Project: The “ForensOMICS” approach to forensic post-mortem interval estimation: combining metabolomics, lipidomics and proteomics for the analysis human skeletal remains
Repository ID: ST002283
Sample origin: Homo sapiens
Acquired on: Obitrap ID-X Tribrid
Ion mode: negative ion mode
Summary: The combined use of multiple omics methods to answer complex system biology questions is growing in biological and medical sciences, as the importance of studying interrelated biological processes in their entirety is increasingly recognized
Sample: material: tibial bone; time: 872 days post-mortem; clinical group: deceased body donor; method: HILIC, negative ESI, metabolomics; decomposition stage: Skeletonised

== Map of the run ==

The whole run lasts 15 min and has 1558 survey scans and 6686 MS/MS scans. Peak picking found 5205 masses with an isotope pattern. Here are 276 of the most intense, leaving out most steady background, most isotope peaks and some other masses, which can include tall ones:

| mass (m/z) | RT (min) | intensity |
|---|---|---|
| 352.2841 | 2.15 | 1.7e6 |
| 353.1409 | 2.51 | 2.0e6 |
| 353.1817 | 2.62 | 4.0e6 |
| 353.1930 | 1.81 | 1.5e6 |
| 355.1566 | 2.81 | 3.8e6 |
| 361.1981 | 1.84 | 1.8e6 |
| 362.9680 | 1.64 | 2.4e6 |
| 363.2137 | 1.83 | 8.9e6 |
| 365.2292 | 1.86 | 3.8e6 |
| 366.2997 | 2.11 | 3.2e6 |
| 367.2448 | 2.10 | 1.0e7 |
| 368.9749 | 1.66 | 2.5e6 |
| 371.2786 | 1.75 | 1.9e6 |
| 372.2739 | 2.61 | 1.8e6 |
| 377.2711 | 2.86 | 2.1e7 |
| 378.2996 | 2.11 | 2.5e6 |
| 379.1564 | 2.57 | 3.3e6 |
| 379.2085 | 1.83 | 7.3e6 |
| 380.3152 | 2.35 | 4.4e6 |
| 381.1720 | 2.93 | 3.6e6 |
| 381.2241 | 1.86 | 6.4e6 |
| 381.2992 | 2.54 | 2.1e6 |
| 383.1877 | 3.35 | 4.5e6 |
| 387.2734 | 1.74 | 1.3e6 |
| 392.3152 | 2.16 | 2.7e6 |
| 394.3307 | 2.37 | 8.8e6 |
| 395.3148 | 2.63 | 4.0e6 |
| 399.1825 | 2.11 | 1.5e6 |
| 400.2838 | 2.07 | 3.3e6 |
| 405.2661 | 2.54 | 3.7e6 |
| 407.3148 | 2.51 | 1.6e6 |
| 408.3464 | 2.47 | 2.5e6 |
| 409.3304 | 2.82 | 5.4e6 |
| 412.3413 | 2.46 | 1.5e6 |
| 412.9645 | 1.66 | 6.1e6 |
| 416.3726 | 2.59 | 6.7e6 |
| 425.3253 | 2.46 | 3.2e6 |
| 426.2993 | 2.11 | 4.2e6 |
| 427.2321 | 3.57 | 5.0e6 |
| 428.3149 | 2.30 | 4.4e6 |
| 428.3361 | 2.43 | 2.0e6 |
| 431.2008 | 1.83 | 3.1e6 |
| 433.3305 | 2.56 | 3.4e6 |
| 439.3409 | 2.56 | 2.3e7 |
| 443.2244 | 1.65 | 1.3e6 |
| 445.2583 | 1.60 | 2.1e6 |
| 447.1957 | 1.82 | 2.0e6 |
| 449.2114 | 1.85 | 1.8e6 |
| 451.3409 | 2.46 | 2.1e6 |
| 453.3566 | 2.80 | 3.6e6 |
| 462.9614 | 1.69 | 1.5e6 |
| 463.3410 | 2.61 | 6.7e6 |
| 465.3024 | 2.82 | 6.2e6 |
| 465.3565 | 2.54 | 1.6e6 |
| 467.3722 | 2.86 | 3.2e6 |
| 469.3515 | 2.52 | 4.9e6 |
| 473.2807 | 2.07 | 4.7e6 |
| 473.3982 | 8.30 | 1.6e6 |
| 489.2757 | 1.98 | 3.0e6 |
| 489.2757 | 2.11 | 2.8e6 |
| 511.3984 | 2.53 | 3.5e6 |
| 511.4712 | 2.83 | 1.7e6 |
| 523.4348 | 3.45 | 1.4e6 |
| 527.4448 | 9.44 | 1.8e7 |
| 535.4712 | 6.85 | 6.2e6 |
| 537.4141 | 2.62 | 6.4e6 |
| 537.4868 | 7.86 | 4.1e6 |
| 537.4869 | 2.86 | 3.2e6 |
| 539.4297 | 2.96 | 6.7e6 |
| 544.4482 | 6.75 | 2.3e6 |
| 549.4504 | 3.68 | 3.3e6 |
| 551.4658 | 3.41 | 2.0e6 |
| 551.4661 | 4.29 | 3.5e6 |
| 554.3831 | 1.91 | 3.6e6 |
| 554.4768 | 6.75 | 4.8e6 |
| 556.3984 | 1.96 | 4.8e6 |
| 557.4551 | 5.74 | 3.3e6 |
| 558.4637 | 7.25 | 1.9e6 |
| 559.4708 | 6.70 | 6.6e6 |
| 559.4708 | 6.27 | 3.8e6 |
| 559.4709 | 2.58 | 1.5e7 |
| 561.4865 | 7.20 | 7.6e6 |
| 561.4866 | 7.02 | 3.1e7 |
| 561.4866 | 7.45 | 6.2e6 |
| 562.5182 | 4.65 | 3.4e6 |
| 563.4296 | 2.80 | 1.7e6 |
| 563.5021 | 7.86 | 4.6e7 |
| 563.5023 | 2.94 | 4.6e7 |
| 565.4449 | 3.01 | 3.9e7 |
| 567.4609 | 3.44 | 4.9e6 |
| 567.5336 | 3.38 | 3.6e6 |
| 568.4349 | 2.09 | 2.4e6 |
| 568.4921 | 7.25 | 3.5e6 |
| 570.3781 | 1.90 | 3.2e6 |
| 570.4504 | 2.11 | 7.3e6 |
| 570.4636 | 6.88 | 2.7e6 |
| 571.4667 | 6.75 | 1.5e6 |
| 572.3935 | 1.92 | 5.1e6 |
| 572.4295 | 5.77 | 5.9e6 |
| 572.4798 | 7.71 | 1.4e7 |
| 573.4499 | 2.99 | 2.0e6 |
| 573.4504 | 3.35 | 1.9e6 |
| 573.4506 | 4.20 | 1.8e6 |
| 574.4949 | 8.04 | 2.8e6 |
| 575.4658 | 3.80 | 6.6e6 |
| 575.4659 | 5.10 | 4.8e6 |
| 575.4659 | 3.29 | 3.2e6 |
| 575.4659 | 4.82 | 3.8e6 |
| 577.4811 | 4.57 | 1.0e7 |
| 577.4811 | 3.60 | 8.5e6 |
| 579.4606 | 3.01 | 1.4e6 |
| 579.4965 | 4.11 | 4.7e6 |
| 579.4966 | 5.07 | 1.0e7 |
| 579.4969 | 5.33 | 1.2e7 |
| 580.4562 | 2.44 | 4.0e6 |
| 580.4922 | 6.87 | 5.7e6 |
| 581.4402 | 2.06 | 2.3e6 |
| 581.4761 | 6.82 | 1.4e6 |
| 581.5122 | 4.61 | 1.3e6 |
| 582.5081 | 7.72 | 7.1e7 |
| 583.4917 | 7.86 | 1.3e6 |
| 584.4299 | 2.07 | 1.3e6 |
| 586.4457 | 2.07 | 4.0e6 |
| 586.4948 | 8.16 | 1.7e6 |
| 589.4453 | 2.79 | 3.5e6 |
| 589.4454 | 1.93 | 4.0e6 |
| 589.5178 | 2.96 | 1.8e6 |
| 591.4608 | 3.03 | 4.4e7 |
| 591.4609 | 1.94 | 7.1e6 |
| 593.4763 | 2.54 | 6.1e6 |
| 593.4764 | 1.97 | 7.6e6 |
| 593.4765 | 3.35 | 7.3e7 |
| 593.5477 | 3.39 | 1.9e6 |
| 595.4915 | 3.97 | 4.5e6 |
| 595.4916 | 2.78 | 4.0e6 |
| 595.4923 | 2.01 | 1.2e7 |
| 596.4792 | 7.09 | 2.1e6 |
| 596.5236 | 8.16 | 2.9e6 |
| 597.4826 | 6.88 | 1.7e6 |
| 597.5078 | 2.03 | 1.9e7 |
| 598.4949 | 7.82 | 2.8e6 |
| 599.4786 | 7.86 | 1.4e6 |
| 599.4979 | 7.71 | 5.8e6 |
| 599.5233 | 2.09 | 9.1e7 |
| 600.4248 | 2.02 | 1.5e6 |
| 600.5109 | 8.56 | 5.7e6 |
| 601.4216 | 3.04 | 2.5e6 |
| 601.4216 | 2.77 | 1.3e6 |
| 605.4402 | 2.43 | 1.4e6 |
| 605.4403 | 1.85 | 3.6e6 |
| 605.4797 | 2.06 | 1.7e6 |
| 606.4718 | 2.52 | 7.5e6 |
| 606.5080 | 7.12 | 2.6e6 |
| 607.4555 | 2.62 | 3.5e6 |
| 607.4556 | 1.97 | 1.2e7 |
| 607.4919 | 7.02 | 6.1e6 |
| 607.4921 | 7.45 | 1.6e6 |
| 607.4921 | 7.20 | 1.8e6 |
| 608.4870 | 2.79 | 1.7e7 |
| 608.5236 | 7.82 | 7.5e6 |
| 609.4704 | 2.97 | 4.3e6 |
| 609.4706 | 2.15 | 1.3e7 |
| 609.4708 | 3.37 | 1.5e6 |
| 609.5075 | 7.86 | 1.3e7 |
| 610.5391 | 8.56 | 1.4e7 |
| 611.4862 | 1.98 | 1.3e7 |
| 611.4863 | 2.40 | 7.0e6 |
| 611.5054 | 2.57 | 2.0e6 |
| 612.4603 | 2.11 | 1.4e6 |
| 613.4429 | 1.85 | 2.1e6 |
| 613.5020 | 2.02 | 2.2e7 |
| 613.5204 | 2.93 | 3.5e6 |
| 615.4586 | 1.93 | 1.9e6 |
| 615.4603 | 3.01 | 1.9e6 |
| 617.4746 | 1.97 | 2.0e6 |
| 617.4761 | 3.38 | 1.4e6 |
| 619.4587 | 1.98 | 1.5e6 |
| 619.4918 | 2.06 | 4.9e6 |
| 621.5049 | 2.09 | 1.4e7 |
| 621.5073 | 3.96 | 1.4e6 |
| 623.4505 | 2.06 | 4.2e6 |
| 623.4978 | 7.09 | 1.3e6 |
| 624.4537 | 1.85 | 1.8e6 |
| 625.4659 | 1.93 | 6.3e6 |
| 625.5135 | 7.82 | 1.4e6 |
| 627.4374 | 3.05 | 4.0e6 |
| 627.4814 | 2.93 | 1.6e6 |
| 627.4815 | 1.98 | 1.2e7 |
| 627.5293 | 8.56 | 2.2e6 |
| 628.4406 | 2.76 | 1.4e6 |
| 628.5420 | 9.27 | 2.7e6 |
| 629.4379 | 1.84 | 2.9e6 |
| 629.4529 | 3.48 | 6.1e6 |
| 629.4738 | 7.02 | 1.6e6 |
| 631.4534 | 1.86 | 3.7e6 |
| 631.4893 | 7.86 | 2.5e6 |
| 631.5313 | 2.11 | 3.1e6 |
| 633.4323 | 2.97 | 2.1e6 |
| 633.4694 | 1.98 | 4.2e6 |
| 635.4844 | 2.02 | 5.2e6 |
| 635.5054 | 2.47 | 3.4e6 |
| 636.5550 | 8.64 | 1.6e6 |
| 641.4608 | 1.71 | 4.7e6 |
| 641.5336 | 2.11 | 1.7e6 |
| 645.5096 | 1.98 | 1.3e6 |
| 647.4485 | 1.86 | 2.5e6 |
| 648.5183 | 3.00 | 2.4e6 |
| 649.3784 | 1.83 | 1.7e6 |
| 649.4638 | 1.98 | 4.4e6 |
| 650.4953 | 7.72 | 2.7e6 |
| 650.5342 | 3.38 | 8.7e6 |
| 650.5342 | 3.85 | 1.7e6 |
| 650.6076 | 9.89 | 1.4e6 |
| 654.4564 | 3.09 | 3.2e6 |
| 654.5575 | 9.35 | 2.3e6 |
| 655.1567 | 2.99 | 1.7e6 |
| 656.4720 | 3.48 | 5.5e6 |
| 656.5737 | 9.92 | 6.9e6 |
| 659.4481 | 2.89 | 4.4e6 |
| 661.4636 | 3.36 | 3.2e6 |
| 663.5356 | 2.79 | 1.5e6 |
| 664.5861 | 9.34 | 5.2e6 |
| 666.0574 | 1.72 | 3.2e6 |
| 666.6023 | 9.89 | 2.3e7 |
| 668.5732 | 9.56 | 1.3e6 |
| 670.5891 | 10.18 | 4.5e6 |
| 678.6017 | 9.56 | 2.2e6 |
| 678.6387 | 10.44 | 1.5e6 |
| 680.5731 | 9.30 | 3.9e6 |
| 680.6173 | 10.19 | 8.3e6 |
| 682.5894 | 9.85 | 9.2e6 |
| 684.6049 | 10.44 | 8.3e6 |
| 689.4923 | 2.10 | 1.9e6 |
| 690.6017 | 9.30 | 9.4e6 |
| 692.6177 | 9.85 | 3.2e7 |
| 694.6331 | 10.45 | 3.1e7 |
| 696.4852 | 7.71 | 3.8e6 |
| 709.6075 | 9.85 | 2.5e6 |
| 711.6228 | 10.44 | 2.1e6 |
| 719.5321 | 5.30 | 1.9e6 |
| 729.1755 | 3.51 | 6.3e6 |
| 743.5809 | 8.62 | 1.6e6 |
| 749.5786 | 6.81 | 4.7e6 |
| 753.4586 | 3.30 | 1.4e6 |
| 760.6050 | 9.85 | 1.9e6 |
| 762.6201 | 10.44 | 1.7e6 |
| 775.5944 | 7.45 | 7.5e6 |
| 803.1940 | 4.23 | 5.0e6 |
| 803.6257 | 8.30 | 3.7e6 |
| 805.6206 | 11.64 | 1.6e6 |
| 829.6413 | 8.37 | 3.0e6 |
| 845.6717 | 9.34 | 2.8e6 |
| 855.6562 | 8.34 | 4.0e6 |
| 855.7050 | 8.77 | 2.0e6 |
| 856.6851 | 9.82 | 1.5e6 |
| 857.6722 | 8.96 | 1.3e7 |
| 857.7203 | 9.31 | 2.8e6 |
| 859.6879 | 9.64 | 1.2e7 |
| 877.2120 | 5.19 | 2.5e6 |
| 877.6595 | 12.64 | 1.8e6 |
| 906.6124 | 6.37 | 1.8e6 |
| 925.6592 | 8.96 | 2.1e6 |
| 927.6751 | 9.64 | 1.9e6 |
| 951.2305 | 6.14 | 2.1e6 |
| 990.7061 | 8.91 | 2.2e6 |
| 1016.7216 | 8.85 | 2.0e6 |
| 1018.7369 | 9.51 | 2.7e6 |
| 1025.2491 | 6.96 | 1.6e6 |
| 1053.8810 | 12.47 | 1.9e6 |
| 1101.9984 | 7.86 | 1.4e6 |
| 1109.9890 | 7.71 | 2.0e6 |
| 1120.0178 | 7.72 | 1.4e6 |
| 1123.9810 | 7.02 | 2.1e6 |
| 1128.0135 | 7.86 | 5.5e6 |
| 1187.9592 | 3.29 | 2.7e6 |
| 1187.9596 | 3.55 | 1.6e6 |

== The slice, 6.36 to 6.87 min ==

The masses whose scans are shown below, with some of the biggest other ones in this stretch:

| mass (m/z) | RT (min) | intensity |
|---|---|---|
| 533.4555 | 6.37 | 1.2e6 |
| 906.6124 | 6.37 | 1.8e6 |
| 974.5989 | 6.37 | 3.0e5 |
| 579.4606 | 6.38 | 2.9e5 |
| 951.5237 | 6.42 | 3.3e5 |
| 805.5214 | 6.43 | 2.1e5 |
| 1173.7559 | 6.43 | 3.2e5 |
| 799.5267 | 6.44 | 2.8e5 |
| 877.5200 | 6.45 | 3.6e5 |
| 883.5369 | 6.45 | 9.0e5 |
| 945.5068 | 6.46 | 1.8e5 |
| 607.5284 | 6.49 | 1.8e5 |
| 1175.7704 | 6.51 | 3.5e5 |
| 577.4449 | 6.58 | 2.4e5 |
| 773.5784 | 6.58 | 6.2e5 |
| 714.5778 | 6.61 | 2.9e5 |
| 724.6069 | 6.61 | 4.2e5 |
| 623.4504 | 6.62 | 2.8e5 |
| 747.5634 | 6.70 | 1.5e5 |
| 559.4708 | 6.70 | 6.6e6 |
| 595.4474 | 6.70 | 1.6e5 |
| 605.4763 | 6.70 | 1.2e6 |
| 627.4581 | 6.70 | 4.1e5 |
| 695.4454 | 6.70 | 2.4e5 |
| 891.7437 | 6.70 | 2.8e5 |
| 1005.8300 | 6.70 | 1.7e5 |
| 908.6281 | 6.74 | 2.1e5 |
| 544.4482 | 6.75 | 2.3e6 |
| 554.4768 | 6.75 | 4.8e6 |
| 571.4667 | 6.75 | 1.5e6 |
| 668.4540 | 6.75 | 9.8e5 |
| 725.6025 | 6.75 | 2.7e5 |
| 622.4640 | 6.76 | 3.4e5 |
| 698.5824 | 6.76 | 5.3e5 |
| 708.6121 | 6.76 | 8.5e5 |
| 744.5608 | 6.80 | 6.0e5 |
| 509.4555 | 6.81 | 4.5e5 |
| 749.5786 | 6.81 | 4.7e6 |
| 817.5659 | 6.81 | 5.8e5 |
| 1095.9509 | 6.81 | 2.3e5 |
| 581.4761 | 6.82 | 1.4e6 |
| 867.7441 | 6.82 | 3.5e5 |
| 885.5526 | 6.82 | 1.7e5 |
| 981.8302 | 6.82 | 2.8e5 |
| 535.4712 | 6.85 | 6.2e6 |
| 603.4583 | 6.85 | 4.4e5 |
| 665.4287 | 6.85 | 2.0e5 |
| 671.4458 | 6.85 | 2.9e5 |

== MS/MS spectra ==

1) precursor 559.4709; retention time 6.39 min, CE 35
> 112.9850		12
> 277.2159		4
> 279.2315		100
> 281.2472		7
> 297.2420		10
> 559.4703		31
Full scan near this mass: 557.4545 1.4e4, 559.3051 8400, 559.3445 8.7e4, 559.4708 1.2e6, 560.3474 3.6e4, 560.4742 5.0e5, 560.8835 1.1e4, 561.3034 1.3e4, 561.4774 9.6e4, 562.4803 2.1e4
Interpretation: Assigned ions: 297.2420 C18H33O3-, 279.2315 C18H31O2-. The ion is C36H63O4-.

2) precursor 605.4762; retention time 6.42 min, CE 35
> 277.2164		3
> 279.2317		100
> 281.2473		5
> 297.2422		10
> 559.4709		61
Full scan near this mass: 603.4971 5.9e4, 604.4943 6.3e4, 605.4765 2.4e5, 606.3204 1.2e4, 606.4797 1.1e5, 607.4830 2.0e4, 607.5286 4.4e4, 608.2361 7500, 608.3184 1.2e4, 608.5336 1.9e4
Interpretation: Comes out with scan 1, and the two masses fit one molecule, C36H64O4, as [M-H]- there and [M+HCOO]- here. That would make the ion C37H65O6-.

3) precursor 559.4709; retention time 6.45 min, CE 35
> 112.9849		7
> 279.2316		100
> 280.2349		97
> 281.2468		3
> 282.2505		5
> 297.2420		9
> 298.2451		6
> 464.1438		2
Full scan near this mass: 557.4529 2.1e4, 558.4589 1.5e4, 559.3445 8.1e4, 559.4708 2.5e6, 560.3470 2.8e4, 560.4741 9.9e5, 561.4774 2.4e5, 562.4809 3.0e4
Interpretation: Fragment formulas: 297.2420 C18H33O3-, 279.2316 C18H31O2-. The ion is C36H63O4-. Class: Fatty Acyls.

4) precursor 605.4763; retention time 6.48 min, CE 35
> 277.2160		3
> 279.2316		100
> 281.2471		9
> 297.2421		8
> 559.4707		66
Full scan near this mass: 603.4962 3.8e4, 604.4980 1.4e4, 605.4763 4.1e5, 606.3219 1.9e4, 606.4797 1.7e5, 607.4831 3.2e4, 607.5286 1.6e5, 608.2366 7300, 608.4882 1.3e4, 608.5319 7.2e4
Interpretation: Comes out with scan 1, and together they fit one molecule, C36H64O4, as [M-H]- there and [M+HCOO]- here. So this ion is probably C37H65O6-.

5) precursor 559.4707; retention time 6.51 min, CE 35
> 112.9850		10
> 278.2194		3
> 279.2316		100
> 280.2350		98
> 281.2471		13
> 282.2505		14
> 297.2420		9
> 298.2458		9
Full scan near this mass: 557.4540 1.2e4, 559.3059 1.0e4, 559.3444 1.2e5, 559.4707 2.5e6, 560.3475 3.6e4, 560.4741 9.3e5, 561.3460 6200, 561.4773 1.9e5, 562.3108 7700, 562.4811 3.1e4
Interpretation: Assigned ions: 297.2420 C18H33O3-, 281.2471 C18H33O2-, 279.2316 C18H31O2-. The ion is C36H63O4-.

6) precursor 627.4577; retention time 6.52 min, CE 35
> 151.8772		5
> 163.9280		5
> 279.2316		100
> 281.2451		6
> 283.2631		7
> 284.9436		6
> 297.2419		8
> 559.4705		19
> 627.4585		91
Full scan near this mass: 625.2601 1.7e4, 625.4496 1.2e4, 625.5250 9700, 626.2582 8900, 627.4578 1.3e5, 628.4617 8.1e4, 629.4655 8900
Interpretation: Elutes with scan 1, and together they fit one molecule, C36H64O4, as [M-H]- there and [M-H+HCOONa]- here. That would make the ion C37H64NaO6-.

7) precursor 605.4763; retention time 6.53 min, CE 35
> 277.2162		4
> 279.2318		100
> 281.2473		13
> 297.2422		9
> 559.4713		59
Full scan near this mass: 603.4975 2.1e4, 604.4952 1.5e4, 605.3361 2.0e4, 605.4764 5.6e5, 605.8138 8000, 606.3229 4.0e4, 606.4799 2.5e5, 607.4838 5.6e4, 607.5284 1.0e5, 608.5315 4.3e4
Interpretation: Appears at about the same time as scan 6, and the two masses fit one molecule, C36H64O4, as [M-H+HCOONa]- there and [M+HCOO]- here. So this ion is probably C37H65O6-.

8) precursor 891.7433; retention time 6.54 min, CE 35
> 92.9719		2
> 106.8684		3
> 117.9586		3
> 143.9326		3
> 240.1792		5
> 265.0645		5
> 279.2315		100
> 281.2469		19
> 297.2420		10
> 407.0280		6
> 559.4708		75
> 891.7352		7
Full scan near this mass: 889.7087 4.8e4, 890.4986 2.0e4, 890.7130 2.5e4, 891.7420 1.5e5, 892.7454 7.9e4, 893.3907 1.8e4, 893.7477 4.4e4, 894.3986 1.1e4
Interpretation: Assigned ions: 559.4708 C36H63O4-, 297.2420 C18H33O3-, 281.2469 C18H33O2-, 279.2315 C18H31O2-. Best ion formula, uncertain: C58H99O6-.

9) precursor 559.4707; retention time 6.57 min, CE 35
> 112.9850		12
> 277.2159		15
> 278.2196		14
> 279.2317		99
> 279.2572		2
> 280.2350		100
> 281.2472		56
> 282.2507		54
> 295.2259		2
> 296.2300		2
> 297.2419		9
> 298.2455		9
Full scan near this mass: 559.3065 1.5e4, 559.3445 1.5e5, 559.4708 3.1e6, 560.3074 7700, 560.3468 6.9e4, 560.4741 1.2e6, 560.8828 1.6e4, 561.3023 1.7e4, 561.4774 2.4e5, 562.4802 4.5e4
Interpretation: Comes out with scan 6, and together they fit one molecule, C36H64O4, as [M-H+HCOONa]- there and [M-H]- here. So this ion is probably C36H63O4-.

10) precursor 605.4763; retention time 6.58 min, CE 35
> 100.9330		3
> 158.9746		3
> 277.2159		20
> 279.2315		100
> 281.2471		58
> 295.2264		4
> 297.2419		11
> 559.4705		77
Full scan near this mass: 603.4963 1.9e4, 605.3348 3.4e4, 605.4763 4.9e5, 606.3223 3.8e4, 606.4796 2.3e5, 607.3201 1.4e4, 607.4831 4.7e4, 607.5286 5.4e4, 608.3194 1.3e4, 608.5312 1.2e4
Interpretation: Elutes with scan 6, and the two masses fit one molecule, C36H64O4, as [M-H+HCOONa]- there and [M+HCOO]- here. The ion is then C37H65O6-.

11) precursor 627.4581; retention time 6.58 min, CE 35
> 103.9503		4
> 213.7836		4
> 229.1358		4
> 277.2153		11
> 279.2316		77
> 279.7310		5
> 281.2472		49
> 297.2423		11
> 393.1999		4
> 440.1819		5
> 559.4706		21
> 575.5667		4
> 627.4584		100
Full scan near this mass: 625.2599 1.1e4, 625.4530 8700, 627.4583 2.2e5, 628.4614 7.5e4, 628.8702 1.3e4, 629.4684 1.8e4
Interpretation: Appears at about the same time as scan 1, and together they fit one molecule, C36H64O4, as [M-H]- there and [M-H+HCOONa]- here. The ion is then C37H64NaO6-.

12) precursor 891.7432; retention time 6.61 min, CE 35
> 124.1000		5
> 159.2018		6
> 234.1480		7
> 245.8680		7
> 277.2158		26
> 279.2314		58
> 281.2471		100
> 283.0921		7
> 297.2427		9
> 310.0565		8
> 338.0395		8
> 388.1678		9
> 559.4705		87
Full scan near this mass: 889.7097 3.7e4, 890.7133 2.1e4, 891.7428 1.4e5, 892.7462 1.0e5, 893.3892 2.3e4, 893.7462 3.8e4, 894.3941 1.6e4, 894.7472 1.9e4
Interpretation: Fragment formulas: 559.4705 C36H63O4-, 281.2471 C18H33O2-, 279.2314 C18H31O2-. Best ion formula, uncertain: C58H99O6-.

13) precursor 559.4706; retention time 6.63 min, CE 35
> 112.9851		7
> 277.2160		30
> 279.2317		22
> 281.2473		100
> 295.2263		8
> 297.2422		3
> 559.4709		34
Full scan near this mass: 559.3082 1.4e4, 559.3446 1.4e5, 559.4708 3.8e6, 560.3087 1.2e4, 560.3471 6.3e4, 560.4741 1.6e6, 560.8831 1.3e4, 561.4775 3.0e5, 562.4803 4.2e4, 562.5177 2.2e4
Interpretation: Appears at about the same time as scan 6, and the two masses fit one molecule, C36H64O4, as [M-H+HCOONa]- there and [M-H]- here. The ion is then C36H63O4-.

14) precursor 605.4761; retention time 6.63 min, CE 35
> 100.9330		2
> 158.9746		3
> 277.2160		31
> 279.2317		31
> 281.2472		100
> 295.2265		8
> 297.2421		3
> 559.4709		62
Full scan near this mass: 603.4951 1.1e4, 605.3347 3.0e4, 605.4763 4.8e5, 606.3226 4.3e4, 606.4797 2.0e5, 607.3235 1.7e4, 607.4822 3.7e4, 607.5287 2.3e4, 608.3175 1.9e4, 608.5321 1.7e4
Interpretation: Comes out with scan 6, and the two masses fit one molecule, C36H64O4, as [M-H+HCOONa]- there and [M+HCOO]- here. So this ion is probably C37H65O6-.

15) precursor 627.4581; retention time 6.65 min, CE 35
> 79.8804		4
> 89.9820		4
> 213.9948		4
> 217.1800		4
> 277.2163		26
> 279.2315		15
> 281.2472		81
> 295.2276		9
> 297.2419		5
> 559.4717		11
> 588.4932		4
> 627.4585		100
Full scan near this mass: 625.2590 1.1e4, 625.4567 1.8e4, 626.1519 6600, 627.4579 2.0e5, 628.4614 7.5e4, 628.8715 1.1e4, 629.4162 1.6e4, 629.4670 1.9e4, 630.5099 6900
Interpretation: This mass peaks at the same time as that of scan 1, and the two masses fit one molecule, C36H64O4, as [M-H]- there and [M-H+HCOONa]- here. The ion is then C37H64NaO6-.

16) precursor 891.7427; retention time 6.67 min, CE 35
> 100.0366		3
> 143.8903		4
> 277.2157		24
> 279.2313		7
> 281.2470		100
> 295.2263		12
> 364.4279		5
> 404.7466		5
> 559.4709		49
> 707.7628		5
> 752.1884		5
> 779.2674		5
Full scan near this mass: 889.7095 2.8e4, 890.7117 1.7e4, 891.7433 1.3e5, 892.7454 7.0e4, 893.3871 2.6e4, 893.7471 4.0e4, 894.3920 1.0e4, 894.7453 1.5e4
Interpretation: Fragments: 559.4709 C36H63O4-, 295.2263 C18H31O3-, 281.2470 C18H33O2-, 277.2157 C18H29O2-. C58H99O6-; most likely C58H100O6 as [M-H]-. No structure assigned.

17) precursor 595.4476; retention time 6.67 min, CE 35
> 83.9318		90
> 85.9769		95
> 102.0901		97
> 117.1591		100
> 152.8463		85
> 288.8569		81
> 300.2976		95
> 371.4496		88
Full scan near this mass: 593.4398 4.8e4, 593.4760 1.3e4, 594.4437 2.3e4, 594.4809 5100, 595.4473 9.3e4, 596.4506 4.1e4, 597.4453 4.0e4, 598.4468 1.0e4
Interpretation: Comes out with scan 6, and the two masses fit one molecule, C36H64O4, as [M-H+HCOONa]- there and [M+Cl]- here. So this ion is probably C36H64ClO4-.

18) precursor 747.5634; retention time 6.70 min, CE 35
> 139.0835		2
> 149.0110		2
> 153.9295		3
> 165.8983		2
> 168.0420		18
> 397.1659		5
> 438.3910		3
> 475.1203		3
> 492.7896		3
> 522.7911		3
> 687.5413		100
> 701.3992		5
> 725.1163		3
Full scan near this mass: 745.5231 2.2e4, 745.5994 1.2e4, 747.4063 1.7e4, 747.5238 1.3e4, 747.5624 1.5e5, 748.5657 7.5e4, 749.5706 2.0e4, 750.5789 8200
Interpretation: Assigned ions: 687.5413 C38H76N2O6P-, 168.0420 C4H11NO4P-. Lipid: SM 34:1;O2 (C39H79N2O6P, [M+HCOO]-).

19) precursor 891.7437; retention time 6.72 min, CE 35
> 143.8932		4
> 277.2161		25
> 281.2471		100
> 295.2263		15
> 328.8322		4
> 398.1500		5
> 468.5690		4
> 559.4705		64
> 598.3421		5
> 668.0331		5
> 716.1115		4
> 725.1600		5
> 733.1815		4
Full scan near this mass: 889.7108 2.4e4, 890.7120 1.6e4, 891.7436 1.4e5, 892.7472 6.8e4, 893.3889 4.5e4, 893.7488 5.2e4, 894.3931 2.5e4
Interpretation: Fragment formulas: 559.4705 C36H63O4-, 281.2471 C18H33O2-. C58H99O6-; most likely C58H100O6 as [M-H]-. No structure assigned.

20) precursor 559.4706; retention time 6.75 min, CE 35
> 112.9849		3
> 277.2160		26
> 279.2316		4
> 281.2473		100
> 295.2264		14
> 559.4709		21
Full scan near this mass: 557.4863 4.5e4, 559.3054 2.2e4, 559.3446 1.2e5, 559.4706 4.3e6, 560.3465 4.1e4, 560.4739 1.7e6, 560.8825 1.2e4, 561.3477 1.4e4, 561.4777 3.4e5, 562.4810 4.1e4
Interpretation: This mass peaks at the same time as that of scan 6, and the two masses fit one molecule, C36H64O4, as [M-H+HCOONa]- there and [M-H]- here. So this ion is probably C36H63O4-.

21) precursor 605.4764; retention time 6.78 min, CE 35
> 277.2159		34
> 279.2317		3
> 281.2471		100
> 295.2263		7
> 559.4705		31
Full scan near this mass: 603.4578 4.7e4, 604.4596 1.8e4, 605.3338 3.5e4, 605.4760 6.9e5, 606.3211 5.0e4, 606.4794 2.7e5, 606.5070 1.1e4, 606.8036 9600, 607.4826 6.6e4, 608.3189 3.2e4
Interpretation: This mass peaks at the same time as that of scan 6, and the two masses fit one molecule, C36H64O4, as [M-H+HCOONa]- there and [M+HCOO]- here. The ion is then C37H65O6-.

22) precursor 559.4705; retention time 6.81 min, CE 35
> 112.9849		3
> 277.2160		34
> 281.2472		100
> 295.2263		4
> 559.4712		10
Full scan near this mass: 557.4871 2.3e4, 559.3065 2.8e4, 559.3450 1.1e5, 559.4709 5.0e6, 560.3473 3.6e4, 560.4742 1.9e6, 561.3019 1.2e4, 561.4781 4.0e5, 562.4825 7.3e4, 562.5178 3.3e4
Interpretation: This mass peaks at the same time as that of scan 6, and together they fit one molecule, C36H64O4, as [M-H+HCOONa]- there and [M-H]- here. The ion is then C36H63O4-.

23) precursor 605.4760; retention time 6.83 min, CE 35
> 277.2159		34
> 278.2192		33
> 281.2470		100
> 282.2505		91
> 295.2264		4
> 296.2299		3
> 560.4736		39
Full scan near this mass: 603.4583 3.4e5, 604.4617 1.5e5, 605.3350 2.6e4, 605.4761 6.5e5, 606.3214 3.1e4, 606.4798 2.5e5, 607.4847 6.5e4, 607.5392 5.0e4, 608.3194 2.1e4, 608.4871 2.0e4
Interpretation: This mass peaks at the same time as that of scan 6, and together they fit one molecule, C36H64O4, as [M-H+HCOONa]- there and [M+HCOO]- here. The ion is then C37H65O6-.

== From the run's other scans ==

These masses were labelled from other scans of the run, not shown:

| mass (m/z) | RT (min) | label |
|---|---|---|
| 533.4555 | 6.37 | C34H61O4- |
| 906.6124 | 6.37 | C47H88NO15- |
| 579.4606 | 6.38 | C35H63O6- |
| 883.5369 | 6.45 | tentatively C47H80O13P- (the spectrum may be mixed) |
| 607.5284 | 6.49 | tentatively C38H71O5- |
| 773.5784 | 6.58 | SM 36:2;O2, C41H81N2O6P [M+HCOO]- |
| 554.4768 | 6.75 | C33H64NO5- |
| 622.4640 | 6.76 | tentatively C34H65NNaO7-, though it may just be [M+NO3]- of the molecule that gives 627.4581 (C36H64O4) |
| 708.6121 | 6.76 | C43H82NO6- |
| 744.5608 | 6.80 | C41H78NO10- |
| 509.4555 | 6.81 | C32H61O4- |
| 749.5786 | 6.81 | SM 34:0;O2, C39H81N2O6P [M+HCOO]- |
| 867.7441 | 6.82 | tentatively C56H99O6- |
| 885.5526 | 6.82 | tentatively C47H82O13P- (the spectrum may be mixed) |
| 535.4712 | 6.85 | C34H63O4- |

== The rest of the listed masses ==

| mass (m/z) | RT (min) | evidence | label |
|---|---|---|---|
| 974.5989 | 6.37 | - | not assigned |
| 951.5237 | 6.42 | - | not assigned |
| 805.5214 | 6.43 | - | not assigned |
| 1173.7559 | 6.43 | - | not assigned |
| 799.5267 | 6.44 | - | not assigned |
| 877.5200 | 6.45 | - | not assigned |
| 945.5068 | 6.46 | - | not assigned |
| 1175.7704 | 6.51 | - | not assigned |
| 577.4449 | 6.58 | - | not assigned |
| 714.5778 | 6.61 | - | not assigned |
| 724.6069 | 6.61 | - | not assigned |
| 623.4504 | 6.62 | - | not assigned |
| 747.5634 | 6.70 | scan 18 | SM 34:1;O2, C39H79N2O6P [M+HCOO]- |
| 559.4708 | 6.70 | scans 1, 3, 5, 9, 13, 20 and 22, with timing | probably [M-H]- of the molecule that gives 627.4581 (C36H64O4) |
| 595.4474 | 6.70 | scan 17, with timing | probably [M+Cl]- of the molecule that gives 627.4581 (C36H64O4) |
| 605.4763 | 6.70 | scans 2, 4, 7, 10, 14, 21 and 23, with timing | probably [M+HCOO]- of the molecule that gives 627.4581 (C36H64O4) |
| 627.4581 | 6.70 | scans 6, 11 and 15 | probably C36H64O4 [M-H+HCOONa]- |
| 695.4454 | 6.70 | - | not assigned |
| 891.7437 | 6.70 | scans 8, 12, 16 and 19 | probably C58H100O6 [M-H]- |
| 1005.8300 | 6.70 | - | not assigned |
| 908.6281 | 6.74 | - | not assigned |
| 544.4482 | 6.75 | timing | probably [M+Cl]- of the molecule that gives 554.4768 (C32H63NO3) |
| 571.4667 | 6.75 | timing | probably [M+NO3]- of the molecule that gives 554.4768 (C32H63NO3) |
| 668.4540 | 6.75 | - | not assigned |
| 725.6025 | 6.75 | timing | probably [M+NO3]- of the molecule that gives 708.6121 (C42H81NO4) |
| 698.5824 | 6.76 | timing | probably [M+Cl]- of the molecule that gives 708.6121 (C42H81NO4) |
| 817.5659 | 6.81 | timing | probably [M+HCOO+HCOONa]- of the molecule that gives 749.5786 (SM 34:0;O2) |
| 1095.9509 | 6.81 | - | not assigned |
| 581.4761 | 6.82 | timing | probably [M+HCOO]- of the molecule that gives 535.4712 (C34H64O4) |
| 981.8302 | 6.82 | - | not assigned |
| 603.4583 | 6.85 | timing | probably [M-H+HCOONa]- of the molecule that gives 535.4712 (C34H64O4) |
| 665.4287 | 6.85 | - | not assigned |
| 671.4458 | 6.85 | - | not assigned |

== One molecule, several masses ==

- At 6.70 min, 4 masses probably come from one molecule, C36H64O4: 627.4581 [M-H+HCOONa]-, 559.4708 [M-H]-, 605.4763 [M+HCOO]- and 595.4474 [M+Cl]-.
- At 6.75 min, 3 masses probably come from one molecule, C32H63NO3: 554.4768 [M+HCOO]-, 544.4482 [M+Cl]- and 571.4667 [M+NO3]-.
- At 6.76 min, 3 masses probably come from one molecule, C42H81NO4: 708.6121 [M+HCOO]-, 698.5824 [M+Cl]- and 725.6025 [M+NO3]-.
- At 6.81 min, 2 masses probably come from one molecule, SM 34:0;O2 (C39H81N2O6P): 749.5786 [M+HCOO]- and 817.5659 [M+HCOO+HCOONa]-.
- At 6.85 min, 3 masses probably come from one molecule, C34H64O4: 535.4712 [M-H]-, 581.4761 [M+HCOO]- and 603.4583 [M-H+HCOONa]-.